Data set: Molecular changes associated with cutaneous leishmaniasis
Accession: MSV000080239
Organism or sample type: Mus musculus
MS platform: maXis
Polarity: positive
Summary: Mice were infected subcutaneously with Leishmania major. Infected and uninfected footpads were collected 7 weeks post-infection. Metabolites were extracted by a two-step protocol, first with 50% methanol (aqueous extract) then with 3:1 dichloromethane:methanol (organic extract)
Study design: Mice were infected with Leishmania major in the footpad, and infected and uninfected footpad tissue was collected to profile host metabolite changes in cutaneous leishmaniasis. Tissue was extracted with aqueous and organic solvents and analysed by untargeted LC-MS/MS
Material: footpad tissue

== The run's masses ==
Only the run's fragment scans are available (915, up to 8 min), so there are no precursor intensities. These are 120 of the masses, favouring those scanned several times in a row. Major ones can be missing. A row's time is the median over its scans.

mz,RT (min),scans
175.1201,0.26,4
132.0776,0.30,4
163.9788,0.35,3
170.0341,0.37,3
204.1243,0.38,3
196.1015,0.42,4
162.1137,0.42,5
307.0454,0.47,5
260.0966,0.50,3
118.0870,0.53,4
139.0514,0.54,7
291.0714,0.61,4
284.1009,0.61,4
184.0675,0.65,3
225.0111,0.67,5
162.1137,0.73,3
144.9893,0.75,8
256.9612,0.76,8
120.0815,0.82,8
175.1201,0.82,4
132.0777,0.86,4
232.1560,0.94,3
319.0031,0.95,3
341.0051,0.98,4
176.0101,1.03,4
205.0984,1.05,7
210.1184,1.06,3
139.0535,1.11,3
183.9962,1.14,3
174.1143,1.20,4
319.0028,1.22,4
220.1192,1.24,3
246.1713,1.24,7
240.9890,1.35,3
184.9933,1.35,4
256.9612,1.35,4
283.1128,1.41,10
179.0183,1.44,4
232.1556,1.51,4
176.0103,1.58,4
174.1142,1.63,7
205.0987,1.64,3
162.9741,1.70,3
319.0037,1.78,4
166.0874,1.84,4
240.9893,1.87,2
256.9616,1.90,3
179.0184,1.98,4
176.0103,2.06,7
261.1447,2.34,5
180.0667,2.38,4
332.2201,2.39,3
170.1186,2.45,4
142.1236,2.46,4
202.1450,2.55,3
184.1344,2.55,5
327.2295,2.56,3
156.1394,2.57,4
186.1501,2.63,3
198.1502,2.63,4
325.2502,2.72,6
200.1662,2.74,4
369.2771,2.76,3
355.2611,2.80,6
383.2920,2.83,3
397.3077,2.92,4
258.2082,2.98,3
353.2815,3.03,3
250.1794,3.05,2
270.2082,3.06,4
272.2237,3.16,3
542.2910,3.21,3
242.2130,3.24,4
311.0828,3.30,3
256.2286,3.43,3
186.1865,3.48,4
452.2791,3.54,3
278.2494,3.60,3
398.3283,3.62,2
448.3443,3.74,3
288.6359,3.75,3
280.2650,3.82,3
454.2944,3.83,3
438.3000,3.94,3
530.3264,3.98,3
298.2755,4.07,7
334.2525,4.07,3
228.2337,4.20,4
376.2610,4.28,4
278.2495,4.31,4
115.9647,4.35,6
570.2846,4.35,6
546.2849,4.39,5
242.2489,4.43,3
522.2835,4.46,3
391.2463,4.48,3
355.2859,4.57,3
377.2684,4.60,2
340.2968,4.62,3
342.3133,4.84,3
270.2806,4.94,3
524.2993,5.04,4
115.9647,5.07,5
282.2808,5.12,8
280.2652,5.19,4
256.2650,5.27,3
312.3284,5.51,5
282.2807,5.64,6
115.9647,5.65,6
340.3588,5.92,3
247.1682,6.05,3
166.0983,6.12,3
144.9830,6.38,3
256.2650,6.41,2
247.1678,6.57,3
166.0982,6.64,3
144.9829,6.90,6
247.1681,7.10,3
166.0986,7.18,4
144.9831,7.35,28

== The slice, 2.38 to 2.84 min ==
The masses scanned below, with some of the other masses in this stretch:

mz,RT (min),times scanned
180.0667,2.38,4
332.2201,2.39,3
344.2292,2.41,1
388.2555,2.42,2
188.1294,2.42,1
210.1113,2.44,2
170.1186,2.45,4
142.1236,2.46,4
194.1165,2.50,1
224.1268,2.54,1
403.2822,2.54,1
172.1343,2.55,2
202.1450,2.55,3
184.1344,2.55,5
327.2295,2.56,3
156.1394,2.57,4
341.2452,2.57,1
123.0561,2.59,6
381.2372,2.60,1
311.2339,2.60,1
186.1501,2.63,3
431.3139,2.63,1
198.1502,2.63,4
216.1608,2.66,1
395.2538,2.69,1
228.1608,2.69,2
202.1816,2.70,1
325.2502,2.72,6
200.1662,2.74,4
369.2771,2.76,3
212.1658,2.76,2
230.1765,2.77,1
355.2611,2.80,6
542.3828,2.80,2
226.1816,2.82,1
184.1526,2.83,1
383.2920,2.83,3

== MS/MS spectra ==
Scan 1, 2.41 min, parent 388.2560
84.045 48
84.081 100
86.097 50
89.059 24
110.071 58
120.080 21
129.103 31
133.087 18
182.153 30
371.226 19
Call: Losses from the precursor: NH3 to 371.226. Low-mass fragments fit 120.080 C8H10N+, 89.059 C4H9O2+, 86.097 C5H12N+, 84.081 C5H10N+, 84.045 C4H6NO+. Often a marker: 120.080 (phenylalanine immonium), 89.059 (polyethylene glycol unit), 86.097 (leucine or isoleucine immonium); isomers are possible. No confident formula. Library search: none.

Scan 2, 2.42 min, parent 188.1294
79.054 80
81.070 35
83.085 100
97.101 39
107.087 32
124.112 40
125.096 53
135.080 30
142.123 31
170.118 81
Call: Ion C9H18NO3+, likely [M+H]+ of C9H17NO3; structure open.
Chance of each structure for C9H17NO3 [M+H]+: 9-amino-9-oxononanoic acid, NC(=O)CCCCCCCC(=O)O, p=41%; not listed, p=59%
Annotated peaks: m/z 79.054 C6H7+; m/z 81.070 C6H9+; m/z 83.085 C6H11+; m/z 97.101 C7H13+ (C2H5NO3 lost); m/z 107.087 C8H11+; m/z 124.112 C8H14N+ (CH2O2 + H2O lost); m/z 125.096 C8H13O+ (CH5NO2 lost); m/z 135.080 C9H11O+ (2 H2O + NH3 lost); m/z 142.123 C8H16NO+ (CH2O2 lost); m/z 170.118 C9H16NO2+ (H2O lost)

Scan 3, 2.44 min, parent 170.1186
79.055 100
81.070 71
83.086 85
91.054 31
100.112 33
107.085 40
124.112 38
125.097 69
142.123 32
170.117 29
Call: Comes out with scan 2, and together they fit one molecule, C9H17NO3, as [M+H]+ there and [M+H-H2O]+ here. So this ion is probably C9H16NO2+.
Annotated peaks: m/z 79.055 C6H7+ (C3H9NO2 lost); m/z 81.070 C6H9+ (C3H7NO2 lost); m/z 83.086 C6H11+ (C3H5NO2 lost); m/z 91.054 C7H7+; m/z 100.112 C6H14N+ (C3H2O2 lost); m/z 107.085 C8H11+ (CH5NO2 lost); m/z 124.112 C8H14N+ (CH2O2 lost); m/z 125.097 C8H13O+ (CH3NO lost); m/z 142.123 C8H16NO+ (CO lost); m/z 170.117 precursor

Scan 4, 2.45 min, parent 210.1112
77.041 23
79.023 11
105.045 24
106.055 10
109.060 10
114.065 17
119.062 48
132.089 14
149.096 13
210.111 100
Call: Elutes with scan 2, and together they fit one molecule, C9H17NO3, as [M+H]+ there and [M+Na]+ here. So this ion is probably C9H17NNaO3+.

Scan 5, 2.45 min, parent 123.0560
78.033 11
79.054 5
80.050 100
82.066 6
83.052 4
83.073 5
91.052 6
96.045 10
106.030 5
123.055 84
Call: Best structure, with high confidence: Nicotinamide, NC(=O)c1cccnc1 (C6H6N2O, [M+H]+). Likely class: Pyridines and derivatives. A better scan would help confirm this.
Chance of each structure for C6H6N2O [M+H]+: Nicotinamide, NC(=O)c1cccnc1, p=93%; not listed, p=7%
Annotated peaks: m/z 80.050 C5H6N+ (HNCO lost); m/z 96.045 C5H6NO+ (HCN lost); m/z 106.030 C6H4NO+ (NH3 lost); m/z 123.055 precursor

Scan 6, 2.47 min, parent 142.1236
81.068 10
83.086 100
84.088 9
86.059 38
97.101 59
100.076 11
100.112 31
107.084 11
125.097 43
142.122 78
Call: Ion formula C8H16NO+; adduct and structure open.
Annotated peaks: m/z 83.086 C6H11+ (C2H5NO lost); m/z 86.059 C4H8NO+ (C4H8 lost); m/z 97.101 C7H13+ (CH3NO lost); m/z 100.076 C5H10NO+ (C3H6 lost); m/z 100.112 C6H14N+ (C2H2O lost); m/z 125.097 C8H13O+ (NH3 lost); m/z 142.122 precursor

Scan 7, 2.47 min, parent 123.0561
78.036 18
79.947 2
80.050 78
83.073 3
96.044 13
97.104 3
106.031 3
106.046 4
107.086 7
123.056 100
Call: Best structure, with high confidence: Nicotinamide, NC(=O)c1cccnc1 (C6H6N2O, [M+H]+). Likely class: Pyridines and derivatives. A better scan would help confirm this.
Chance of each structure for C6H6N2O [M+H]+: Nicotinamide, NC(=O)c1cccnc1, p=93%; not listed, p=7%
Annotated peaks: m/z 80.050 C5H6N+ (HNCO lost); m/z 96.044 C5H6NO+ (HCN lost); m/z 123.056 precursor

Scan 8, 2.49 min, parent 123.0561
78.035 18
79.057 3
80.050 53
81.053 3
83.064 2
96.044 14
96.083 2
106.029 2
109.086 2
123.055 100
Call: Likely Nicotinamide, NC(=O)c1cccnc1 (C6H6N2O, [M+H]+).
Chance of each structure for C6H6N2O [M+H]+: Nicotinamide, NC(=O)c1cccnc1, p=89%; not listed, p=11%
Annotated peaks: m/z 80.050 C5H6N+ (HNCO lost); m/z 96.044 C5H6NO+ (HCN lost); m/z 106.029 C6H4NO+ (NH3 lost); m/z 123.055 precursor

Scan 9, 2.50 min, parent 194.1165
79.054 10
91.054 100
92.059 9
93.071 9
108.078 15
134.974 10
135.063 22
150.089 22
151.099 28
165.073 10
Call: Ion formula C9H17NNaO2+; adduct and structure open. This ion alone may not settle the call.
Annotated peaks: m/z 79.054 C6H7+; m/z 91.054 C7H7+; m/z 108.078 C5H11NNa+ (C4H6O2 lost); m/z 150.089 C7H13NNaO+ (C2H4O lost)

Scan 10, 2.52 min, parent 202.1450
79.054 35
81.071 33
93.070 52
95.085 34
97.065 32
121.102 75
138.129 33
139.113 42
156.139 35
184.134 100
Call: Ion C10H20NO3+, likely [M+H]+ of C10H19NO3; structure open. Likely class: Fatty Acyls. A better scan would help confirm this.
Chance of each structure for C10H19NO3 [M+H]+: 10-amino-10-oxodecanoic acid, NC(=O)CCCCCCCCC(=O)O, p=36%; not listed, p=64%
Annotated peaks: m/z 79.054 C6H7+; m/z 81.071 C6H9+; m/z 93.070 C7H9+; m/z 95.085 C7H11+; m/z 97.065 C6H9O+; m/z 121.102 C9H13+; m/z 139.113 C9H15O+ (CH5NO2 lost); m/z 156.139 C9H18NO+ (CH2O2 lost); m/z 184.134 C10H18NO2+ (H2O lost)

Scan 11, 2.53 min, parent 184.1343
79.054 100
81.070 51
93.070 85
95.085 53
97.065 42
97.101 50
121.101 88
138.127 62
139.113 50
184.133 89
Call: Appears at about the same time as scan 10, and the two masses fit one molecule, C10H19NO3, as [M+H]+ there and [M+H-H2O]+ here. The ion is then C10H18NO2+.
Annotated peaks: m/z 79.054 C6H7+; m/z 81.070 C6H9+; m/z 93.070 C7H9+ (C3H9NO2 lost); m/z 95.085 C7H11+ (C3H7NO2 lost); m/z 97.065 C6H9O+ (C4H9NO lost); m/z 97.101 C7H13+ (C3H5NO2 lost); m/z 121.101 C9H13+ (CH5NO2 lost); m/z 138.127 C9H16N+ (CH2O2 lost); m/z 139.113 C9H15O+ (CH3NO lost); m/z 184.133 precursor

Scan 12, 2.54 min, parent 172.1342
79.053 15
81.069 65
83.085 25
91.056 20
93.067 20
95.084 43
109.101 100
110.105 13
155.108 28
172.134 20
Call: Ion C9H18NO2+, likely [M+NH4]+ of C9H14O2; structure open. A better scan would help confirm this.
Annotated peaks: m/z 81.069 C6H9+ (C3H9NO2 lost); m/z 83.085 C6H11+ (C3H7NO2 lost); m/z 109.101 C8H13+ (CH5NO2 lost); m/z 155.108 C9H15O2+ (NH3 lost); m/z 172.134 precursor

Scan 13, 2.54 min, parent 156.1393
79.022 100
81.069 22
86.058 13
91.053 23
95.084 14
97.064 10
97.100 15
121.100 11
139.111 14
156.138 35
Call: Ion formula C9H18NO+; adduct and structure open. Some main peaks are unassigned, so the spectrum may be mixed.

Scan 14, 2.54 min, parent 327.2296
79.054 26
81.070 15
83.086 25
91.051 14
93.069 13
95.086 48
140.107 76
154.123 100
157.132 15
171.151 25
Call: Tentative composition C17H31N2O4+.
Annotated peaks: m/z 79.054 C6H7+; m/z 81.070 C6H9+; m/z 83.086 C6H11+; m/z 91.051 C2H7N2O2+; m/z 93.069 C7H9+; m/z 95.086 C7H11+; m/z 140.107 C8H14NO+; m/z 154.123 C9H16NO+

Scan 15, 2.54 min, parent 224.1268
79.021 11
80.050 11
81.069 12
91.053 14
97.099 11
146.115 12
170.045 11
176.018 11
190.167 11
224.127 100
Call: Appears at about the same time as scan 10, and together they fit one molecule, C10H19NO3, as [M+H]+ there and [M+Na]+ here. So this ion is probably C10H19NNaO3+.

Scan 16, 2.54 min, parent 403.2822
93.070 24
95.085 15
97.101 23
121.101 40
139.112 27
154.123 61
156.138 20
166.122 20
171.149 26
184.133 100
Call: Appears at about the same time as scan 10, and the two masses fit one molecule, C10H19NO3, as [M+H]+ there and [2M+H]+ here. The ion is then C20H39N2O6+.
Annotated peaks: m/z 93.070 C7H9+; m/z 95.085 C7H11+; m/z 97.101 C7H13+; m/z 121.101 C9H13+; m/z 139.112 C9H15O+; m/z 154.123 C9H16NO+; m/z 156.138 C9H18NO+; m/z 166.122 C10H16NO+; m/z 171.149 C9H19N2O+; m/z 184.133 C10H18NO2+

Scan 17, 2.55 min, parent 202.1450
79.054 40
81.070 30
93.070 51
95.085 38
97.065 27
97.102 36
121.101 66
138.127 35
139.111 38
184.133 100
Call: Ion C10H20NO3+, likely [M+H]+ of C10H19NO3; structure open. Likely class: Fatty Acyls.
Chance of each structure for C10H19NO3 [M+H]+: 10-amino-10-oxodecanoic acid, NC(=O)CCCCCCCCC(=O)O, p=40%; not listed, p=60%
Annotated peaks: m/z 79.054 C6H7+; m/z 81.070 C6H9+; m/z 93.070 C7H9+; m/z 95.085 C7H11+; m/z 97.065 C6H9O+; m/z 97.102 C7H13+; m/z 121.101 C9H13+; m/z 138.127 C9H16N+ (CH2O2 + H2O lost); m/z 139.111 C9H15O+ (CH5NO2 lost); m/z 184.133 C10H18NO2+ (H2O lost)

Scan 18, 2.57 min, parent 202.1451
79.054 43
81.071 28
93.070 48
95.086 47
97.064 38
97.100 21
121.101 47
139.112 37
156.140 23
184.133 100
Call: Ion C10H20NO3+, likely [M+H]+ of C10H19NO3; structure open. Likely class: Fatty Acyls. A better scan would help confirm this.
Chance of each structure for C10H19NO3 [M+H]+: 10-amino-10-oxodecanoic acid, NC(=O)CCCCCCCCC(=O)O, p=36%; not listed, p=64%
Annotated peaks: m/z 79.054 C6H7+; m/z 81.071 C6H9+; m/z 93.070 C7H9+; m/z 95.086 C7H11+; m/z 97.064 C6H9O+; m/z 97.100 C7H13+; m/z 121.101 C9H13+; m/z 139.112 C9H15O+ (CH5NO2 lost); m/z 184.133 C10H18NO2+ (H2O lost)

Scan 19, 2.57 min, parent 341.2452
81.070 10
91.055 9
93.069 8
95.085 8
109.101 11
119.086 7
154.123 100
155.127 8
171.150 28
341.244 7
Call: Ion C18H33N2O4+, likely [M+H]+ of C18H32N2O4; structure open.
Annotated peaks: m/z 81.070 C6H9+; m/z 91.055 C7H7+; m/z 93.069 C7H9+; m/z 95.085 C7H11+; m/z 109.101 C8H13+; m/z 119.086 C9H11+; m/z 154.123 C9H16NO+; m/z 171.150 C9H19N2O+; m/z 341.244 precursor

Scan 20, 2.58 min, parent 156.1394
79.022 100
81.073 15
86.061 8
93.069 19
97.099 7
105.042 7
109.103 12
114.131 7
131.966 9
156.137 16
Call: Ion formula C9H18NO+; adduct and structure open. Some main peaks are unassigned, so the spectrum may be mixed.

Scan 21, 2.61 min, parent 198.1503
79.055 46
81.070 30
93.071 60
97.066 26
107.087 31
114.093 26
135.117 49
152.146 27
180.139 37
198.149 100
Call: Ion formula C11H20NO2+; adduct and structure open. A better scan would help confirm this.
Annotated peaks: m/z 79.055 C6H7+; m/z 81.070 C6H9+; m/z 93.071 C7H9+; m/z 107.087 C8H11+ (C3H9NO2 lost); m/z 135.117 C10H15+ (CH5NO2 lost); m/z 180.139 C11H18NO+ (H2O lost); m/z 198.149 precursor

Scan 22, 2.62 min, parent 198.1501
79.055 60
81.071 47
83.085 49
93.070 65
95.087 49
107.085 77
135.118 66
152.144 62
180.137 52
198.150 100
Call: Ion formula C11H20NO2+; adduct and structure open.
Annotated peaks: m/z 79.055 C6H7+; m/z 81.071 C6H9+; m/z 83.085 C6H11+; m/z 93.070 C7H9+; m/z 95.087 C7H11+; m/z 107.085 C8H11+ (C3H9NO2 lost); m/z 135.118 C10H15+ (CH5NO2 lost); m/z 152.144 C10H18N+ (CH2O2 lost); m/z 180.137 C11H18NO+ (H2O lost); m/z 198.150 precursor

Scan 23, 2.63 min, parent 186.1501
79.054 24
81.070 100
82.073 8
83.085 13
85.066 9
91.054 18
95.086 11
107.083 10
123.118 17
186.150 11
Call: Ion formula C10H20NO2+; adduct and structure open.
Annotated peaks: m/z 79.054 C6H7+; m/z 81.070 C6H9+; m/z 83.085 C6H11+; m/z 85.066 C5H9O+; m/z 91.054 C7H7+; m/z 95.086 C7H11+ (C3H9NO2 lost); m/z 123.118 C9H15+ (CH5NO2 lost); m/z 186.150 precursor

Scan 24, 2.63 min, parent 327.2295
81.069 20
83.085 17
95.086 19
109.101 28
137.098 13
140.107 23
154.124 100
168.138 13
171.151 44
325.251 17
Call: Tentative composition C17H31N2O4+.
Annotated peaks: m/z 81.069 C6H9+; m/z 83.085 C6H11+; m/z 95.086 C7H11+; m/z 109.101 C8H13+; m/z 140.107 C8H14NO+; m/z 154.124 C9H16NO+; m/z 168.138 C10H18NO+

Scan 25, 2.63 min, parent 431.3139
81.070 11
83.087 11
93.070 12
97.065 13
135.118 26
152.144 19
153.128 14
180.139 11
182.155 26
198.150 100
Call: Tentative composition C22H43N2O6+.
Annotated peaks: m/z 81.070 C6H9+; m/z 83.087 C6H11+; m/z 93.070 C7H9+; m/z 97.065 C6H9O+; m/z 135.118 C10H15+; m/z 152.144 C10H18N+; m/z 153.128 C10H17O+; m/z 180.139 C11H18NO+; m/z 182.155 C11H20NO+; m/z 198.150 C11H20NO2+

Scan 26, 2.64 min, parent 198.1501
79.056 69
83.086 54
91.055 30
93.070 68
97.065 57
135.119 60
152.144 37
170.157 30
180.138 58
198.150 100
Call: Ion formula C11H20NO2+; adduct and structure open.
Annotated peaks: m/z 83.086 C6H11+; m/z 91.055 C7H7+; m/z 93.070 C7H9+; m/z 97.065 C6H9O+; m/z 152.144 C10H18N+ (CH2O2 lost); m/z 180.138 C11H18NO+ (H2O lost); m/z 198.150 precursor

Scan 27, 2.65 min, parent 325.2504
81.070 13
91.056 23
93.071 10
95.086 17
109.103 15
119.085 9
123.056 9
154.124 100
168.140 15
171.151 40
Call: Tentative composition C18H33N2O3+.

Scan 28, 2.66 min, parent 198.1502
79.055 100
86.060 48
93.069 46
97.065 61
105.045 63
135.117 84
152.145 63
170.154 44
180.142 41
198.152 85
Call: Losses from the precursor: CO to 170.154. Low-mass fragments fit 135.117 C10H15+, 86.060 C4H8NO+, 79.055 C6H7+. No confident formula. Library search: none.

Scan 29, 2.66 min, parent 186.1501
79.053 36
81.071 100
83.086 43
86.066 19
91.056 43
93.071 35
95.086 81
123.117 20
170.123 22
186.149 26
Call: Ion C10H20NO2+, likely [M+H]+ of C10H19NO2; structure open.
Chance of each structure for C10H19NO2 [M+H]+: Atagabalin, CC1CC(CN)(CC(=O)O)CC1C, p=33%; not listed, p=67%
Annotated peaks: m/z 79.053 C6H7+; m/z 81.071 C6H9+; m/z 83.086 C6H11+; m/z 93.071 C7H9+; m/z 95.086 C7H11+ (C3H9NO2 lost); m/z 123.117 C9H15+ (CH5NO2 lost); m/z 186.149 precursor

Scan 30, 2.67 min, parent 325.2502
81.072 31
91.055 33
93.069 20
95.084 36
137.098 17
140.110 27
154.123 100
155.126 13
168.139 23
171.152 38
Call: Tentative composition C18H33N2O3+.
Chance of each structure for C18H32N2O3 [M+H]+: NCC1(CC(=O)NCC2(CC(=O)O)CCCCC2)CCCCC1, p=21%; not listed, p=79%
Annotated peaks: m/z 91.055 C7H7+; m/z 93.069 C7H9+; m/z 154.123 C9H16NO+; m/z 168.139 C10H18NO+

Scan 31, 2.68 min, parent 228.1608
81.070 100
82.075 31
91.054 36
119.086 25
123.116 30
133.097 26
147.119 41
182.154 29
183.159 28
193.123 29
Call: Ion formula C12H22NO3+; adduct and structure open.

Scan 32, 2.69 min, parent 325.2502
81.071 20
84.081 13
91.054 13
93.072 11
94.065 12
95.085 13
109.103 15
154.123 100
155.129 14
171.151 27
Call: Tentative composition C18H33N2O3+.
Chance of each structure for C18H29NO3 [M+NH4]+: Hoshinolactam, CCCC1CC1C=CC(=O)OC1C(CC(C)C)NC(=O)C1C, p=13%; not listed, p=87%
Annotated peaks: m/z 81.071 C6H9+; m/z 84.081 C5H10N+; m/z 91.054 C7H7+; m/z 94.065 C6H8N+; m/z 95.085 C7H11+; m/z 154.123 C9H16NO+

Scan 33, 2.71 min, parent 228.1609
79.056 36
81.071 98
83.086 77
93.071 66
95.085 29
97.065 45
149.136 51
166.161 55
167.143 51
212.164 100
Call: Tentative composition C12H22NO3+. A better scan would help confirm this.
Annotated peaks: m/z 79.056 C6H7+; m/z 81.071 C6H9+; m/z 83.086 C6H11+; m/z 93.071 C7H9+; m/z 95.085 C7H11+; m/z 97.065 C6H9O+; m/z 167.143 C11H19O+ (CH3NO2 lost)

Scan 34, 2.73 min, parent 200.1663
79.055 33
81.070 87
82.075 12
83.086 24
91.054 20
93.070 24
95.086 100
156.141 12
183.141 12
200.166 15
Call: Tentative composition C11H22NO2+.
Annotated peaks: m/z 79.055 C6H7+; m/z 81.070 C6H9+; m/z 83.086 C6H11+; m/z 91.054 C7H7+; m/z 93.070 C7H9+; m/z 95.086 C7H11+; m/z 200.166 precursor

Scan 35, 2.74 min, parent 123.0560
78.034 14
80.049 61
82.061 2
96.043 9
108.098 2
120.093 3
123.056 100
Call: Likely Nicotinamide, NC(=O)c1cccnc1 (C6H6N2O, [M+H]+).
Chance of each structure for C6H6N2O [M+H]+: Nicotinamide, NC(=O)c1cccnc1, p=89%; not listed, p=11%
Annotated peaks: m/z 78.034 C5H4N+ (CH3NO lost); m/z 80.049 C5H6N+ (HNCO lost); m/z 96.043 C5H6NO+ (HCN lost); m/z 123.056 precursor

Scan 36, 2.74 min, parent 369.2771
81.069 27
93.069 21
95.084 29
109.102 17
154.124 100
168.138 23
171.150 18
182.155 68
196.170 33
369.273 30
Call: Tentative composition C20H37N2O4+. A better scan would help confirm this.
Chance of each structure for C20H36N2O4 [M+H]+: NCC1(CC(=O)OCCOC(=O)CC2(CN)CCCCC2)CCCCC1, p=24%; not listed, p=76%
Annotated peaks: m/z 81.069 C6H9+; m/z 93.069 C7H9+; m/z 109.102 C8H13+; m/z 154.124 C9H16NO+; m/z 168.138 C10H18NO+; m/z 171.150 C9H19N2O+; m/z 182.155 C11H20NO+; m/z 196.170 C12H22NO+; m/z 369.273 precursor

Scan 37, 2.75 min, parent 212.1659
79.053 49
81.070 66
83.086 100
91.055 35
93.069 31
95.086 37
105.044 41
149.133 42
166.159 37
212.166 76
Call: Ion formula C12H22NO2+; adduct and structure open.
Annotated peaks: m/z 79.053 C6H7+; m/z 81.070 C6H9+; m/z 83.086 C6H11+; m/z 91.055 C7H7+; m/z 93.069 C7H9+; m/z 95.086 C7H11+; m/z 149.133 C11H17+ (CH5NO2 lost); m/z 166.159 C11H20N+ (CH2O2 lost); m/z 212.166 precursor

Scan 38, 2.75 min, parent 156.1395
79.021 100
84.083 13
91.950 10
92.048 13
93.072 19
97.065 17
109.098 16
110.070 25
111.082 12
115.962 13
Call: Tentative composition C9H18NO+. Some main peaks are unassigned, so the spectrum may be mixed.

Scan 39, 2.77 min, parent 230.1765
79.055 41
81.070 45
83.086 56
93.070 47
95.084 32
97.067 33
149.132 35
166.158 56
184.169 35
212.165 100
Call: Ion C12H24NO3+, likely [M+H]+ of C12H23NO3; structure open. Likely class: Fatty Acyls.
Chance of each structure for C12H23NO3 [M+H]+: 12-amino-12-oxododecanoic acid, NC(=O)CCCCCCCCCCC(=O)O (in silico), p=21%; not listed, p=79%
Annotated peaks: m/z 79.055 C6H7+; m/z 81.070 C6H9+; m/z 83.086 C6H11+; m/z 93.070 C7H9+; m/z 95.084 C7H11+; m/z 149.132 C11H17+; m/z 166.158 C11H20N+ (CH2O2 + H2O lost); m/z 184.169 C11H22NO+ (CH2O2 lost); m/z 212.165 C12H22NO2+ (H2O lost)

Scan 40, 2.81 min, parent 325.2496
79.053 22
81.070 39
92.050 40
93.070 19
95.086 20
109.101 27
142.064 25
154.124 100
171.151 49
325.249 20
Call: Tentative composition C18H33N2O3+. A better scan would help confirm this.
Annotated peaks: m/z 79.053 C6H7+; m/z 81.070 C6H9+; m/z 92.050 C6H6N+; m/z 93.070 C7H9+; m/z 95.086 C7H11+; m/z 109.101 C8H13+; m/z 142.064 C10H8N+; m/z 154.124 C9H16NO+; m/z 325.249 precursor

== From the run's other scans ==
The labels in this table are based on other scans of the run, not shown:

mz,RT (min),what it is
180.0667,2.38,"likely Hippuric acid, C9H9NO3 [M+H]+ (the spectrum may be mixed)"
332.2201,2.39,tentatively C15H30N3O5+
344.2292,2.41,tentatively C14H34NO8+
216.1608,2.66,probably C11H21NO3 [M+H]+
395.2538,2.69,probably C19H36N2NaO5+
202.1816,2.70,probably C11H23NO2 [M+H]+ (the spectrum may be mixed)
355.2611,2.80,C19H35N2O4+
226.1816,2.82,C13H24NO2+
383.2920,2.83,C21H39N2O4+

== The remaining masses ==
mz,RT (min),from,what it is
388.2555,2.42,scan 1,no label
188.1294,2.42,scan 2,probably C9H17NO3 [M+H]+
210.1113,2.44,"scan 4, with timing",probably [M+Na]+ of the molecule that gives 188.1294 (C9H17NO3)
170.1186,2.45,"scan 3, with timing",probably [M+H-H2O]+ of the molecule that gives 188.1294 (C9H17NO3)
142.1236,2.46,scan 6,C8H16NO+
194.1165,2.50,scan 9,probably C9H17NNaO2+
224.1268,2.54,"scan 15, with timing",probably [M+Na]+ of the molecule that gives 202.1450 (C10H19NO3)
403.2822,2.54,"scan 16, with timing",probably [2M+H]+ of the molecule that gives 202.1450 (C10H19NO3)
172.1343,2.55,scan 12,probably C9H14O2 [M+NH4]+
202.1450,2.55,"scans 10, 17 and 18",probably C10H19NO3 [M+H]+
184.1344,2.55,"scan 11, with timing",probably [M+H-H2O]+ of the molecule that gives 202.1450 (C10H19NO3)
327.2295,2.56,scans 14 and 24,tentatively C17H31N2O4+
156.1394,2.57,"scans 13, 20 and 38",probably C9H18NO+ (the spectrum may be mixed)
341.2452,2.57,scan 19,probably C18H32N2O4 [M+H]+
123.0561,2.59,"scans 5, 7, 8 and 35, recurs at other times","likely Nicotinamide, C6H6N2O [M+H]+ (perhaps background, or a peak's tail)"
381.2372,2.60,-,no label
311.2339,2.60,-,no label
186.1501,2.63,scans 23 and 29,probably C10H19NO2 [M+H]+
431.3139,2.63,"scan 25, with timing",probably [2M+H]+ of the molecule that gives 216.1608 (C11H21NO3)
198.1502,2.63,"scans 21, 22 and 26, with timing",probably [M+H-H2O]+ of the molecule that gives 216.1608 (C11H21NO3)
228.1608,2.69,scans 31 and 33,probably C12H22NO3+
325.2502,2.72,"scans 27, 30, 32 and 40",tentatively C18H33N2O3+
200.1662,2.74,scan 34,tentatively C11H22NO2+
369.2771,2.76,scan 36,tentatively C20H37N2O4+
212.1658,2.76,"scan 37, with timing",probably [M+H-H2O]+ of the molecule that gives 230.1765 (C12H23NO3)
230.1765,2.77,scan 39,probably C12H23NO3 [M+H]+
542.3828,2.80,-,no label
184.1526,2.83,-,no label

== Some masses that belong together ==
- At 2.42 min, 3 masses probably come from one molecule, C9H17NO3: 188.1294 [M+H]+, 210.1113 [M+Na]+ and 170.1186 [M+H-H2O]+.
- At 2.55 min, 4 masses probably come from one molecule, C10H19NO3: 202.1450 [M+H]+, 224.1268 [M+Na]+, 184.1344 [M+H-H2O]+ and 403.2822 [2M+H]+.
- At 2.66 min, 3 masses probably come from one molecule, C11H21NO3: 216.1608 [M+H]+, 198.1502 [M+H-H2O]+ and 431.3139 [2M+H]+.
- At 2.77 min, 2 masses probably come from one molecule, C12H23NO3: 230.1765 [M+H]+ and 212.1658 [M+H-H2O]+.